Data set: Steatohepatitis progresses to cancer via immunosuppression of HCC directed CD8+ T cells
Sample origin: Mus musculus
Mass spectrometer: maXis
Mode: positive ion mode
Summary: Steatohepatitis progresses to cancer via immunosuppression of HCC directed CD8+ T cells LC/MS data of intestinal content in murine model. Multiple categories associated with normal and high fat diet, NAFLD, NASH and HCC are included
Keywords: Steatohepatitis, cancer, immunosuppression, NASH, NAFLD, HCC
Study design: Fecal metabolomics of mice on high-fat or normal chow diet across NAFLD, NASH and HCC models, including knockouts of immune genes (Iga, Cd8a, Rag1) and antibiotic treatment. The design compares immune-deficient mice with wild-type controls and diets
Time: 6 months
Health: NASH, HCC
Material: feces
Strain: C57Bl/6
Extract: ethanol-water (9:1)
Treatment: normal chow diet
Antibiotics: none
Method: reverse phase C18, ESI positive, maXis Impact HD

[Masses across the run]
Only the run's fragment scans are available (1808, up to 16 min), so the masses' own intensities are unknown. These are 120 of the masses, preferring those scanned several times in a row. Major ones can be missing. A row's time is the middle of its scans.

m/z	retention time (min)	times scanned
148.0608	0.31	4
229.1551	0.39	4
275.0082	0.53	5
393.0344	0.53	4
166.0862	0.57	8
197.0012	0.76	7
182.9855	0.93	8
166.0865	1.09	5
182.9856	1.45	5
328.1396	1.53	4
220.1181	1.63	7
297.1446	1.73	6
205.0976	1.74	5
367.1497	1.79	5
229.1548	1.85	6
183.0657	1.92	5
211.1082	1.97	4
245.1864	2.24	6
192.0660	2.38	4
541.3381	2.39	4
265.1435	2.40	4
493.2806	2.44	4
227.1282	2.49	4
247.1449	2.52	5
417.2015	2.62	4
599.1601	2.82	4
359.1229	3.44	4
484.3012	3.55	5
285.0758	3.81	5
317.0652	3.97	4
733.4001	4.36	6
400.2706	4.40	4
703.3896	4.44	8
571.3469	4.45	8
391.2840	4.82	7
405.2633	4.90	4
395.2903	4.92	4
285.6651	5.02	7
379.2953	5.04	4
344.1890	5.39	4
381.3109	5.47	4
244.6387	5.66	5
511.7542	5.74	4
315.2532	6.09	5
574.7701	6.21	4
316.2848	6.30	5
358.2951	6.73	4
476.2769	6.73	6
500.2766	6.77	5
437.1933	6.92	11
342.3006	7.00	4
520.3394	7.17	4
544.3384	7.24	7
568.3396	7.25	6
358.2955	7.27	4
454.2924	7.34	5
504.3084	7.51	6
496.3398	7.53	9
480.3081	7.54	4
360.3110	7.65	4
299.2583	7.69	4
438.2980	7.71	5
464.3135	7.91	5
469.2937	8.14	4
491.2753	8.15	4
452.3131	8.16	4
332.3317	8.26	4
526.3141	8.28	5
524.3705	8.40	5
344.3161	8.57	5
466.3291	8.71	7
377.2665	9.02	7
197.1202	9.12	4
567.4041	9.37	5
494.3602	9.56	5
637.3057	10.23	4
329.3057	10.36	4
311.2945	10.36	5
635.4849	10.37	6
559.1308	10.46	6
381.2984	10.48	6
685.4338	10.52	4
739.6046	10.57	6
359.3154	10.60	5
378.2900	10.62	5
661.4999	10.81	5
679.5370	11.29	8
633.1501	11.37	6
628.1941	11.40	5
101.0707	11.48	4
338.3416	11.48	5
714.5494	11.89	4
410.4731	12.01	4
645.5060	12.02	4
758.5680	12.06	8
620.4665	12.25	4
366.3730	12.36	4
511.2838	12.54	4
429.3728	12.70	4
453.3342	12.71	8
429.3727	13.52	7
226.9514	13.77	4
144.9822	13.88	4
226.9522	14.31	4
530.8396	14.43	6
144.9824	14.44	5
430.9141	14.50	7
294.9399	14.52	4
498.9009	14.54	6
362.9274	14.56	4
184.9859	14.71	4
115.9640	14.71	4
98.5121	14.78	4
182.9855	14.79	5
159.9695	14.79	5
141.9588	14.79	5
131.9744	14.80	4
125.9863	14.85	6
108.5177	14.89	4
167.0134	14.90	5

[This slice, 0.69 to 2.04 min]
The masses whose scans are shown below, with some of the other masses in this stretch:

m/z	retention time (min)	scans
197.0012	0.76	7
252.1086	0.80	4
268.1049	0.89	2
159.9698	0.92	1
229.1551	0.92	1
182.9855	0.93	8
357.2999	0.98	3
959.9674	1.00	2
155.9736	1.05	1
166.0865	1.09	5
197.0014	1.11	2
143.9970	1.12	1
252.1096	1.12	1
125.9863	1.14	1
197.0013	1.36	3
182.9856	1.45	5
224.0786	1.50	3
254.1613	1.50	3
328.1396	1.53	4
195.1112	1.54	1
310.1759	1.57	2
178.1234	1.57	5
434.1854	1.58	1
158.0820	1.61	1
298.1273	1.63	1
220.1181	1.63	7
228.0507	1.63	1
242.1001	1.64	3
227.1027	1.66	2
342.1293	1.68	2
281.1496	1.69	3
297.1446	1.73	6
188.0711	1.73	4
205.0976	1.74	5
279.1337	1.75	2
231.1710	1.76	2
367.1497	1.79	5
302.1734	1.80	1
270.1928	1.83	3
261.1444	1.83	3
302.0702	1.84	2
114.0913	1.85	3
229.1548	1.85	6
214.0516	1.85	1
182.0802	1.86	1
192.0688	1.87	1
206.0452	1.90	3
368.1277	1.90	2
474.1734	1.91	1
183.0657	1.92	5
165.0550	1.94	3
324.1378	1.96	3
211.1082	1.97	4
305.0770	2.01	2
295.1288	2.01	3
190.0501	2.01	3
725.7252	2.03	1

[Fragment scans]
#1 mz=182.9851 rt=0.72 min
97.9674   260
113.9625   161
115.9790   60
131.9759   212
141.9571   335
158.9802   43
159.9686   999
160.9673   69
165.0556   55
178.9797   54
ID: Likely inorganic or metal-containing ion. (p = 0.80)

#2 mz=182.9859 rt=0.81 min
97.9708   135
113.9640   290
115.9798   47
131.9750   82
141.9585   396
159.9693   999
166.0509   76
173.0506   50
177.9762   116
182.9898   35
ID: Likely inorganic or metal-containing ion. (p = 0.80)

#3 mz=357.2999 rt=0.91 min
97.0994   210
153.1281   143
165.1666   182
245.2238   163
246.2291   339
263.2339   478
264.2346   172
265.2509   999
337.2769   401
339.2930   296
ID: A weak lead: MG 18:1, C21H40O4, [M+H]+.

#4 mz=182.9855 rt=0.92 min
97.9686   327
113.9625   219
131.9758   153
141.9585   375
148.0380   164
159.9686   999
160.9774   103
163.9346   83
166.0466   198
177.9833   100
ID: Likely inorganic or metal-containing ion. (p = 0.80)

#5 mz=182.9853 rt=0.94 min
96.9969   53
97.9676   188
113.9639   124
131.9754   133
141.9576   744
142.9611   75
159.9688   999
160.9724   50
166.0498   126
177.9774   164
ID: Likely inorganic or metal-containing ion. (p = 0.80)

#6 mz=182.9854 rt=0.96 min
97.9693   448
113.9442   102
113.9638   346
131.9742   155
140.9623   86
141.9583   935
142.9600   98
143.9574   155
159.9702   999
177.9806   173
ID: Likely inorganic or metal-containing ion. (p = 0.80)

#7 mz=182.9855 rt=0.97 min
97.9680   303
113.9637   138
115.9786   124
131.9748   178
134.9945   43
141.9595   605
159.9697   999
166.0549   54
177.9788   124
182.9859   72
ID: Likely inorganic or metal-containing ion. (p = 0.80)

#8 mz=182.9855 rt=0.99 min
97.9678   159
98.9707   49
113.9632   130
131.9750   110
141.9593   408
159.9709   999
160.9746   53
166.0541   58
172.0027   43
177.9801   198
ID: Likely inorganic or metal-containing ion. (p = 0.80)

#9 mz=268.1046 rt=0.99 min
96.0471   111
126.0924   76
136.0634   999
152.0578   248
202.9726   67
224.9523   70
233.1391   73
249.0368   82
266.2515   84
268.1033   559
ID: C10H14N5O4+; most likely C10H13N5O4 as [M+H]+. No structure assigned. This scan alone may not settle the call. (p = 0.84).
Chance of each structure for C10H13N5O4 [M+H]+:
  2'-Deoxyguanosine, N=c1nc(O)c2ncn(C3CC(O)C(CO)O3)c2[nH]1 (0.09)
  Nc1nc(=O)c2ncn(C3OC(CO)CC3O)c2[nH]1 (0.09)
  something else (0.82)
Peak formulas, by exact mass:
  126.0924 = C7H12NO+ (C3H2N4O3 lost)
  268.1033 = C10H14N5O4+ (precursor)

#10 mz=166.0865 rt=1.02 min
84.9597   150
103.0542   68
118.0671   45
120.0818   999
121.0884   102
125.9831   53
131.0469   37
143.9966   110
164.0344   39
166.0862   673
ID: Phenylalanine, NC(Cc1ccccc1)C(=O)O; C9H11NO2, [M+H]+. No standard was run. (p = 0.91). Likely class: Carboxylic acids and derivatives. This scan alone may not settle the call.
Chance of each structure for C9H11NO2 [M+H]+:
  Phenylalanine, NC(Cc1ccccc1)C(=O)O (0.91)
  something else (0.09)
Peak formulas, by exact mass:
  103.0542 = C8H7+ (CH5NO2 lost)
  120.0818 = C8H10N+ phenylalanine immonium
  166.0862 = C9H12NO2+ (precursor)

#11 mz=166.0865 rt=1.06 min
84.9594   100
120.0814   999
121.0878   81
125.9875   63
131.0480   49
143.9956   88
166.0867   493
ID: Ion formula probably C9H12NO2+. This scan alone may not settle the call. (p = 0.90).
Chance of each structure:
  Cinnamic acid, O=C(O)C=Cc1ccccc1 as [M+NH4]+ (0.24)
  Phenylalanine, NC(Cc1ccccc1)C(=O)O as [M+H]+ (0.06)
  something else (0.70)
Peak formulas, by exact mass:
  120.0814 = C8H10N+ (CH2O2 lost)
  131.0480 = C9H7O+ (H2O + NH3 lost)
  166.0867 = C9H12NO2+ (precursor)

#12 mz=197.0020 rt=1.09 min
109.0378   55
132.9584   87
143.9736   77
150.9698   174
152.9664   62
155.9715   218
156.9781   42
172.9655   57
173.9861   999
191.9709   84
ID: Likely inorganic or metal-containing ion. (p = 0.80)

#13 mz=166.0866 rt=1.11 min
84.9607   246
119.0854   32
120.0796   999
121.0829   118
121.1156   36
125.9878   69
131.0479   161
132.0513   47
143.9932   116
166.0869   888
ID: [M+H]+ of C9H11NO2, probably Phenylalanine, NC(Cc1ccccc1)C(=O)O. This scan alone may not settle the call. (p = 0.72).
Chance of each structure for C9H11NO2 [M+H]+:
  Phenylalanine, NC(Cc1ccccc1)C(=O)O (0.72)
  something else (0.28)
Peak formulas, by exact mass:
  120.0796 = C8H10N+ phenylalanine immonium
  131.0479 = C9H7O+ (H2O + NH3 lost)
  166.0869 = C9H12NO2+ (precursor)

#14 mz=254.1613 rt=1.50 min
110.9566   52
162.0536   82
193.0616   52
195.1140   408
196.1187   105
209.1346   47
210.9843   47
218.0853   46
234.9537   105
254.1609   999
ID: Ion formula C11H20N5O2+; adduct and structure open. This scan alone may not settle the call.

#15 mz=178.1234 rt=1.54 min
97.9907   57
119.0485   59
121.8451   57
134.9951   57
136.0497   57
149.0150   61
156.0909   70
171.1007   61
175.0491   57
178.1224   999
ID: Ion formula C11H16NO+; adduct and structure open. This scan alone may not settle the call.

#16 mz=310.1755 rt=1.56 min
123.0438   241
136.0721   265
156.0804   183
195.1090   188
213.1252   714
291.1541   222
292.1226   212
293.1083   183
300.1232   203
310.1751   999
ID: Tentatively Pro-Pro-Pro, O=C(O)C1CCCN1C(=O)C1CCCN1C(=O)C1CCCN1 or a related isomer (C15H23N3O4, [M+H]+). This scan alone may not settle the call. (p = 0.68).
Peak formulas, by exact mass:
  123.0438 = C7H7O2+ (C8H17N3O2 lost)
  136.0721 = C3H10N3O3+ (C12H14O lost)
  156.0804 = C11H10N+
  310.1751 = C15H24N3O4+ (precursor)

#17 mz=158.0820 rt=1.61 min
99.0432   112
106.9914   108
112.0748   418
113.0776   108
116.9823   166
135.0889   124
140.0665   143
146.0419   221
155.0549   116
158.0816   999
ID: Tentatively N-acetylproline, CC(=O)N1CCCC1C(=O)O or a related isomer (C7H11NO3, [M+H]+).

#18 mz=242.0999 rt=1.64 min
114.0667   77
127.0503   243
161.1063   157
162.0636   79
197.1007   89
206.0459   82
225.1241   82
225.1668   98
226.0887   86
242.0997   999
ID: Ion formula probably C11H16NO5+. This scan alone may not settle the call.

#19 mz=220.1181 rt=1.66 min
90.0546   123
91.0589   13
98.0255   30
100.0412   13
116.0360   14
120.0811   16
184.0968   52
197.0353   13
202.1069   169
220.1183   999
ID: [M+H]+ of C9H17NO5, probably pantothenic acid, CC(C)(CO)C(O)C(=O)NCCC(=O)O. (p = 0.87). Likely class: Organooxygen compounds. This scan alone may not settle the call.
Chance of each structure for C9H17NO5 [M+H]+:
  pantothenic acid, CC(C)(CO)C(O)C(=O)NCCC(=O)O (0.87)
  something else (0.13)
Peak formulas, by exact mass:
  90.0546 = C3H8NO2+ (C6H10O3 lost)
  120.0811 = C8H10N+
  184.0968 = C9H14NO3+ (2 H2O lost)
  202.1069 = C9H16NO4+ (H2O lost)
  220.1183 = C9H18NO5+ (precursor)

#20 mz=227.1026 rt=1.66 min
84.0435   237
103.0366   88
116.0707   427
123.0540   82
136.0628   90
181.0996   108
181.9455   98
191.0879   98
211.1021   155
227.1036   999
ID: Ion formula probably C10H15N2O4+. (p = 0.62).
Peak formulas, by exact mass:
  84.0435 = C4H6NO+ (C6H9NO3 lost)
  116.0707 = C5H10NO2+ (C5H5NO2 lost)
  123.0540 = C6H7N2O+ (C4H8O3 lost)
  227.1036 = C10H15N2O4+ (precursor)

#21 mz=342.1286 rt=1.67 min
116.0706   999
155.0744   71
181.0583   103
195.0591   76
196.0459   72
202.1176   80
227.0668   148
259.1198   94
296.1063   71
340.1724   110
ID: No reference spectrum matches. Formula: undetermined. Small ions: 116.0706 C5H10NO2+.

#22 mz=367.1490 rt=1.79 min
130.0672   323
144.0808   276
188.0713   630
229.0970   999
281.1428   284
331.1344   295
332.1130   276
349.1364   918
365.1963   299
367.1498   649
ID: Ion formula probably C17H23N2O7+. (p = 0.59).
Chance of each structure for C17H22N2O7 [M+H]+:
  N-(1-Deoxy-1-fructosyl)tryptophan, O=C(O)C(Cc1c[nH]c2ccccc12)NCC1(O)OC(CO)C(O)C1O (0.16)
  Cc1cc(C)c2c(CC(=O)NC3C(O)OC(CO)C(O)C3O)noc2c1 (0.10)
  O=C(O)C(Cc1c[nH]c2ccccc12)NCC(=O)C(O)C(O)C(O)CO (0.08)
  something else (0.66)
Peak formulas, by exact mass:
  144.0808 = C10H10N+
  188.0713 = C11H10NO2+ (C6H13NO5 lost)
  229.0970 = C13H13N2O2+ (C4H10O5 lost)
  332.1130 = C17H18NO6+ (H2O + NH3 lost)
  349.1364 = C17H21N2O6+ (H2O lost)
  367.1498 = C17H23N2O7+ (precursor)

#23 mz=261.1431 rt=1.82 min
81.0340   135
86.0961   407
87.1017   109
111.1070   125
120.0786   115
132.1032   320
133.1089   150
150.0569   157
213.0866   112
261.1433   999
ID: Tentatively gamma-Glutamylleucine, CC(C)CC(NC(=O)CCC(N)C(=O)O)C(=O)O or a related isomer (C11H20N2O5, [M+H]+). This scan alone may not settle the call. (p = 0.54).
Chance of each structure for C11H20N2O5 [M+H]+:
  gamma-Glutamylleucine, CC(C)CC(NC(=O)CCC(N)C(=O)O)C(=O)O (0.17)
  gamma-Glu-Ile, CCC(C)C(NC(=O)CCC(N)C(=O)O)C(=O)O (0.16)
  2-[[(4S)-4-amino-4-carboxybutanoyl]amino]hexanoic acid, CCCCC(NC(=O)CCC(N)C(=O)O)C(=O)O (0.03)
  something else (0.64)
Peak formulas, by exact mass:
  81.0340 = C5H5O+ (C6H16N2O4 lost)
  86.0961 = C5H12N+ (C6H9NO5 lost)
  132.1032 = C6H14NO2+ (C5H7NO3 lost)
  213.0866 = C9H13N2O4+
  261.1433 = C11H21N2O5+ (precursor)

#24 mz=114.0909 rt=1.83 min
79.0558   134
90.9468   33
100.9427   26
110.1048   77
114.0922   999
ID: Ion formula probably C6H12NO+.

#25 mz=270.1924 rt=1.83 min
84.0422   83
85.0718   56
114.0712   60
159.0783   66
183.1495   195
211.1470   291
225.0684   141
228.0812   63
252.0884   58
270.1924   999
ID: Ion formula C12H24N5O2+; adduct and structure open. This scan alone may not settle the call.

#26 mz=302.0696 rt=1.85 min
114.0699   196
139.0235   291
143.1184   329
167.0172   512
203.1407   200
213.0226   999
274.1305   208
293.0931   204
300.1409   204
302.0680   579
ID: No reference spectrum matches. Formula: undetermined.

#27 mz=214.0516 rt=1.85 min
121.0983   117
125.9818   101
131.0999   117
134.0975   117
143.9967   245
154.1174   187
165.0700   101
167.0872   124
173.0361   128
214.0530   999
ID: Ion formula C7H13NNaO3S+; adduct and structure open. This ion alone may not settle the call. Much of the strong signal is not assigned to this ion.

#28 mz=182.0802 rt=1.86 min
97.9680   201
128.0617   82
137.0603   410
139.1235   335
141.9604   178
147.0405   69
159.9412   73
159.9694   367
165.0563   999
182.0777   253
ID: Ion formula probably C9H12NO3+. (p = 0.79).
Peak formulas, by exact mass:
  137.0603 = C8H9O2+ (CH3NO lost)
  165.0563 = C9H9O3+ (NH3 lost)

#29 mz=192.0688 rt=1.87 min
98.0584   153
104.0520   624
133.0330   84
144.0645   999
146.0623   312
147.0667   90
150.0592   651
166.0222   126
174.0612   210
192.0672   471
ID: C7H13NO3S, seen as [M+H]+. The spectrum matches N-acetyl-dl-methionine, C(CCSC)(NC(C)=O)C(=O)O (MSI level 2). Class: Organic acids and derivatives / Carboxylic acids and derivatives.
Peak formulas, by exact mass:
  98.0584 = C5H8NO+ (C2H6O2S lost)
  104.0520 = C4H10NS+ (C3H4O3 lost)
  133.0330 = C5H9O2S+ (piece *C(CCSC)C(=O)O)
  144.0645 = C6H10NO3+ (CH4S lost)
  146.0623 = C6H12NOS+ (CH2O2 lost)
  150.0592 = C5H12NO2S+ (C2H2O lost)
  192.0672 = C7H14NO3S+ (precursor)

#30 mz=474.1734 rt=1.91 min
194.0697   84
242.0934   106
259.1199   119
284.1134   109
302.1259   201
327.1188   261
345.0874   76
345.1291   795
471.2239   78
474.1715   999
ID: [M+H]+ of C20H23N7O7; best candidate, uncertain: Folinic acid, Nc1nc(=O)c2c([nH]1)NCC(CNc1ccc(C(=O)NC(CCC(=O)O)C(=O)O)cc1)N2C=O. (p = 0.65). Likely class: Carboxylic acids and derivatives. This scan alone may not settle the call.
Chance of each structure for C20H23N7O7 [M+H]+:
  Folinic acid, Nc1nc(=O)c2c([nH]1)NCC(CNc1ccc(C(=O)NC(CCC(=O)O)C(=O)O)cc1)N2C=O (0.65)
  CN1C(=O)c2nc(N)nc(=O)n2CC1CNc1ccc(C(=O)NC(CCC(=O)O)C(=O)O)cc1 (0.04)
  10-Formyltetrahydrofolate, Nc1nc2c(c(=O)[nH]1)NC(CN(C=O)c1ccc(C(=O)NC(CCC(=O)O)C(=O)O)cc1)CN2 (0.03)
  something else (0.28)
Peak formulas, by exact mass:
  194.0697 = C12H8N3+
  242.0934 = C13H12N3O2+
  345.1291 = C15H17N6O4+ (C5H7NO3 lost)
  474.1715 = C20H24N7O7+ (precursor)

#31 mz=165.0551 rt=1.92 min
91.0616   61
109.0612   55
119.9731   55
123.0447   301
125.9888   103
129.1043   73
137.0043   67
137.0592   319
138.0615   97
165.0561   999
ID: Ion formula C9H9O3+; adduct and structure open.

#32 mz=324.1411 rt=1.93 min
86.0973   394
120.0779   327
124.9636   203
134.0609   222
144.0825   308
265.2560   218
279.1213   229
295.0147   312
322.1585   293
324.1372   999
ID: [M+H]+ of C15H21N3O3S; best candidate, uncertain: CC1(C)SC(CNC(=O)C(N)c2ccccc2)NC1C(=O)O. This scan alone may not settle the call. (p = 0.53).
Chance of each structure for C15H21N3O3S [M+H]+:
  CC1(C)SC(CNC(=O)C(N)c2ccccc2)NC1C(=O)O (0.53)
  something else (0.47)
Peak formulas, by exact mass:
  86.0973 = C5H12N+
  134.0609 = C8H8NO+ (C7H14N2O2S lost)
  144.0825 = C7H14NS+ (C8H8N2O3 lost)
  324.1372 = C15H22N3O3S+ (precursor)

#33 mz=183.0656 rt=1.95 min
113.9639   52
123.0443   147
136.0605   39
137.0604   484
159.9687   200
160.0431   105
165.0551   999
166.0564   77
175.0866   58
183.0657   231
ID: [M+H]+ of C9H10O4, probably 3,5-Dihydroxyphenylpropionoic acid, O=C(O)CCc1cc(O)cc(O)c1. (p = 0.71).
Chance of each structure for C9H10O4 [M+H]+:
  3,5-Dihydroxyphenylpropionoic acid, O=C(O)CCc1cc(O)cc(O)c1 (0.71)
  something else (0.29)
Peak formulas, by exact mass:
  123.0443 = C7H7O2+ (piece *Cc1cc(O)cc(O)c1)
  137.0604 = C8H9O2+ (CH2O2 lost)
  165.0551 = C9H9O3+ (H2O lost)
  183.0657 = C9H11O4+ (precursor)

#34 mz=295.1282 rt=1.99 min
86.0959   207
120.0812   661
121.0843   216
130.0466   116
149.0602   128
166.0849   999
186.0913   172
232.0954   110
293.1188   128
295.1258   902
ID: [M+H]+ of C14H18N2O5; best candidate, uncertain: Glutamylphenylalanine, NC(CCC(=O)NC(Cc1ccccc1)C(=O)O)C(=O)O. (p = 0.58). Likely class: Carboxylic acids and derivatives.
Chance of each structure for C14H18N2O5 [M+H]+:
  Glutamylphenylalanine, NC(CCC(=O)NC(Cc1ccccc1)C(=O)O)C(=O)O (0.58)
  something else (0.42)
Peak formulas, by exact mass:
  86.0959 = C5H12N+
  120.0812 = C8H10N+ (C6H9NO5 lost)
  149.0602 = C9H9O2+ (C5H10N2O3 lost)
  166.0849 = C9H12NO2+ (C5H7NO3 lost)
  186.0913 = C12H12NO+ (C2H7NO4 lost)
  232.0954 = C13H14NO3+ (CH5NO2 lost)
  295.1258 = C14H19N2O5+ (precursor)

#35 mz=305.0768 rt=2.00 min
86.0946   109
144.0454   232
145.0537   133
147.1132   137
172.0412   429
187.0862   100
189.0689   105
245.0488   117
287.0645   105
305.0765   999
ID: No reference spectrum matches. Formula: undetermined. Mass differences fit H2O to 287.0645. Small ions: 86.0946 C5H12N+.

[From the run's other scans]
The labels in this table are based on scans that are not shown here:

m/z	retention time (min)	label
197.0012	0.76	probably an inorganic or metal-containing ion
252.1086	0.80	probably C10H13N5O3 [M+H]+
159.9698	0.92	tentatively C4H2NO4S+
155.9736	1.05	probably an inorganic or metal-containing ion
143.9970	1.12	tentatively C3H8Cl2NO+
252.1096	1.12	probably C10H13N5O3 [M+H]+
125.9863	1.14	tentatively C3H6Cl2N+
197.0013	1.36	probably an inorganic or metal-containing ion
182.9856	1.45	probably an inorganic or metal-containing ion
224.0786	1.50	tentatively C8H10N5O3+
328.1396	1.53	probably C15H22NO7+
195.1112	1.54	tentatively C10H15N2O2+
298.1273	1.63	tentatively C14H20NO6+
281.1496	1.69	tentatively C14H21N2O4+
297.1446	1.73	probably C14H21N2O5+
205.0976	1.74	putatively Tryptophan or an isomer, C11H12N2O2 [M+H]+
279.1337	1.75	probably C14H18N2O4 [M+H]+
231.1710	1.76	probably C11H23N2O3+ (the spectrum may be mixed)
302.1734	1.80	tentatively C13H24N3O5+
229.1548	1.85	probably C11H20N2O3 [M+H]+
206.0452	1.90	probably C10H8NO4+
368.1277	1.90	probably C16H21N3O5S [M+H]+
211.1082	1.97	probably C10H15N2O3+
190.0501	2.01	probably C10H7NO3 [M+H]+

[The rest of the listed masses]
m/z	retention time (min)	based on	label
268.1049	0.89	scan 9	probably C10H13N5O4 [M+H]+
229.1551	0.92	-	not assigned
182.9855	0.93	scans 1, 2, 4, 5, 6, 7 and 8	probably an inorganic or metal-containing ion
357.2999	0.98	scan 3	tentatively MG 18:1, C21H40O4 [M+H]+
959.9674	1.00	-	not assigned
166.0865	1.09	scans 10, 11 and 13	likely Phenylalanine, C9H11NO2 [M+H]+
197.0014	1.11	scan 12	probably an inorganic or metal-containing ion
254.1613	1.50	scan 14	probably C11H20N5O2+
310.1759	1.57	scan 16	tentatively Pro-Pro-Pro or an isomer, C15H23N3O4 [M+H]+
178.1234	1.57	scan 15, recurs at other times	probably C11H16NO+ (perhaps background, or a peak's tail)
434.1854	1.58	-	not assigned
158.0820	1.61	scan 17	tentatively N-acetylproline or an isomer, C7H11NO3 [M+H]+
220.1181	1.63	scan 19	likely pantothenic acid, C9H17NO5 [M+H]+
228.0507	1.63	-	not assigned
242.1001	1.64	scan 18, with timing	tentatively C11H16NO5+, though it may just be [M+Na]+ of the molecule that gives 220.1181 (likely pantothenic acid)
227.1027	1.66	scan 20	tentatively C10H15N2O4+
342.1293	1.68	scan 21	not assigned
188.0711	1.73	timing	probably [M+H-NH3]+ of the molecule that gives 205.0976 (putatively Tryptophan or an isomer)
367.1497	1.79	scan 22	tentatively C17H23N2O7+
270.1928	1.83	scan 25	probably C12H24N5O2+
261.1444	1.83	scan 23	tentatively gamma-Glutamylleucine or an isomer, C11H20N2O5 [M+H]+
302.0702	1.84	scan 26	not assigned
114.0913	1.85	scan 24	tentatively C6H12NO+
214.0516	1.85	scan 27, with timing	probably [M+Na]+ of the molecule that gives 192.0688 (putatively N-acetyl-dl-methionine)
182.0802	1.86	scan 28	tentatively C9H12NO3+
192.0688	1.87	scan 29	putatively N-acetyl-dl-methionine, C7H13NO3S [M+H]+
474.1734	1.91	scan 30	tentatively Folinic acid, C20H23N7O7 [M+H]+
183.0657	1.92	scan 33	likely 3,5-Dihydroxyphenylpropionoic acid, C9H10O4 [M+H]+
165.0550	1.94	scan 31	probably C9H9O3+
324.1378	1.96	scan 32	tentatively CC1(C)SC(CNC(=O)C(N)c2ccccc2)NC1C(=O)O, C15H21N3O3S [M+H]+
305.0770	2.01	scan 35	not assigned
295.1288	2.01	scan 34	tentatively Glutamylphenylalanine, C14H18N2O5 [M+H]+
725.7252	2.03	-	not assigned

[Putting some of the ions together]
- At 1.74 min, 2 masses probably come from one molecule, putatively Tryptophan or an isomer (C11H12N2O2): 205.0976 [M+H]+ and 188.0711 [M+H-NH3]+.
- At 1.87 min, 2 masses probably come from one molecule, putatively N-acetyl-dl-methionine (C7H13NO3S): 192.0688 [M+H]+ and 214.0516 [M+Na]+.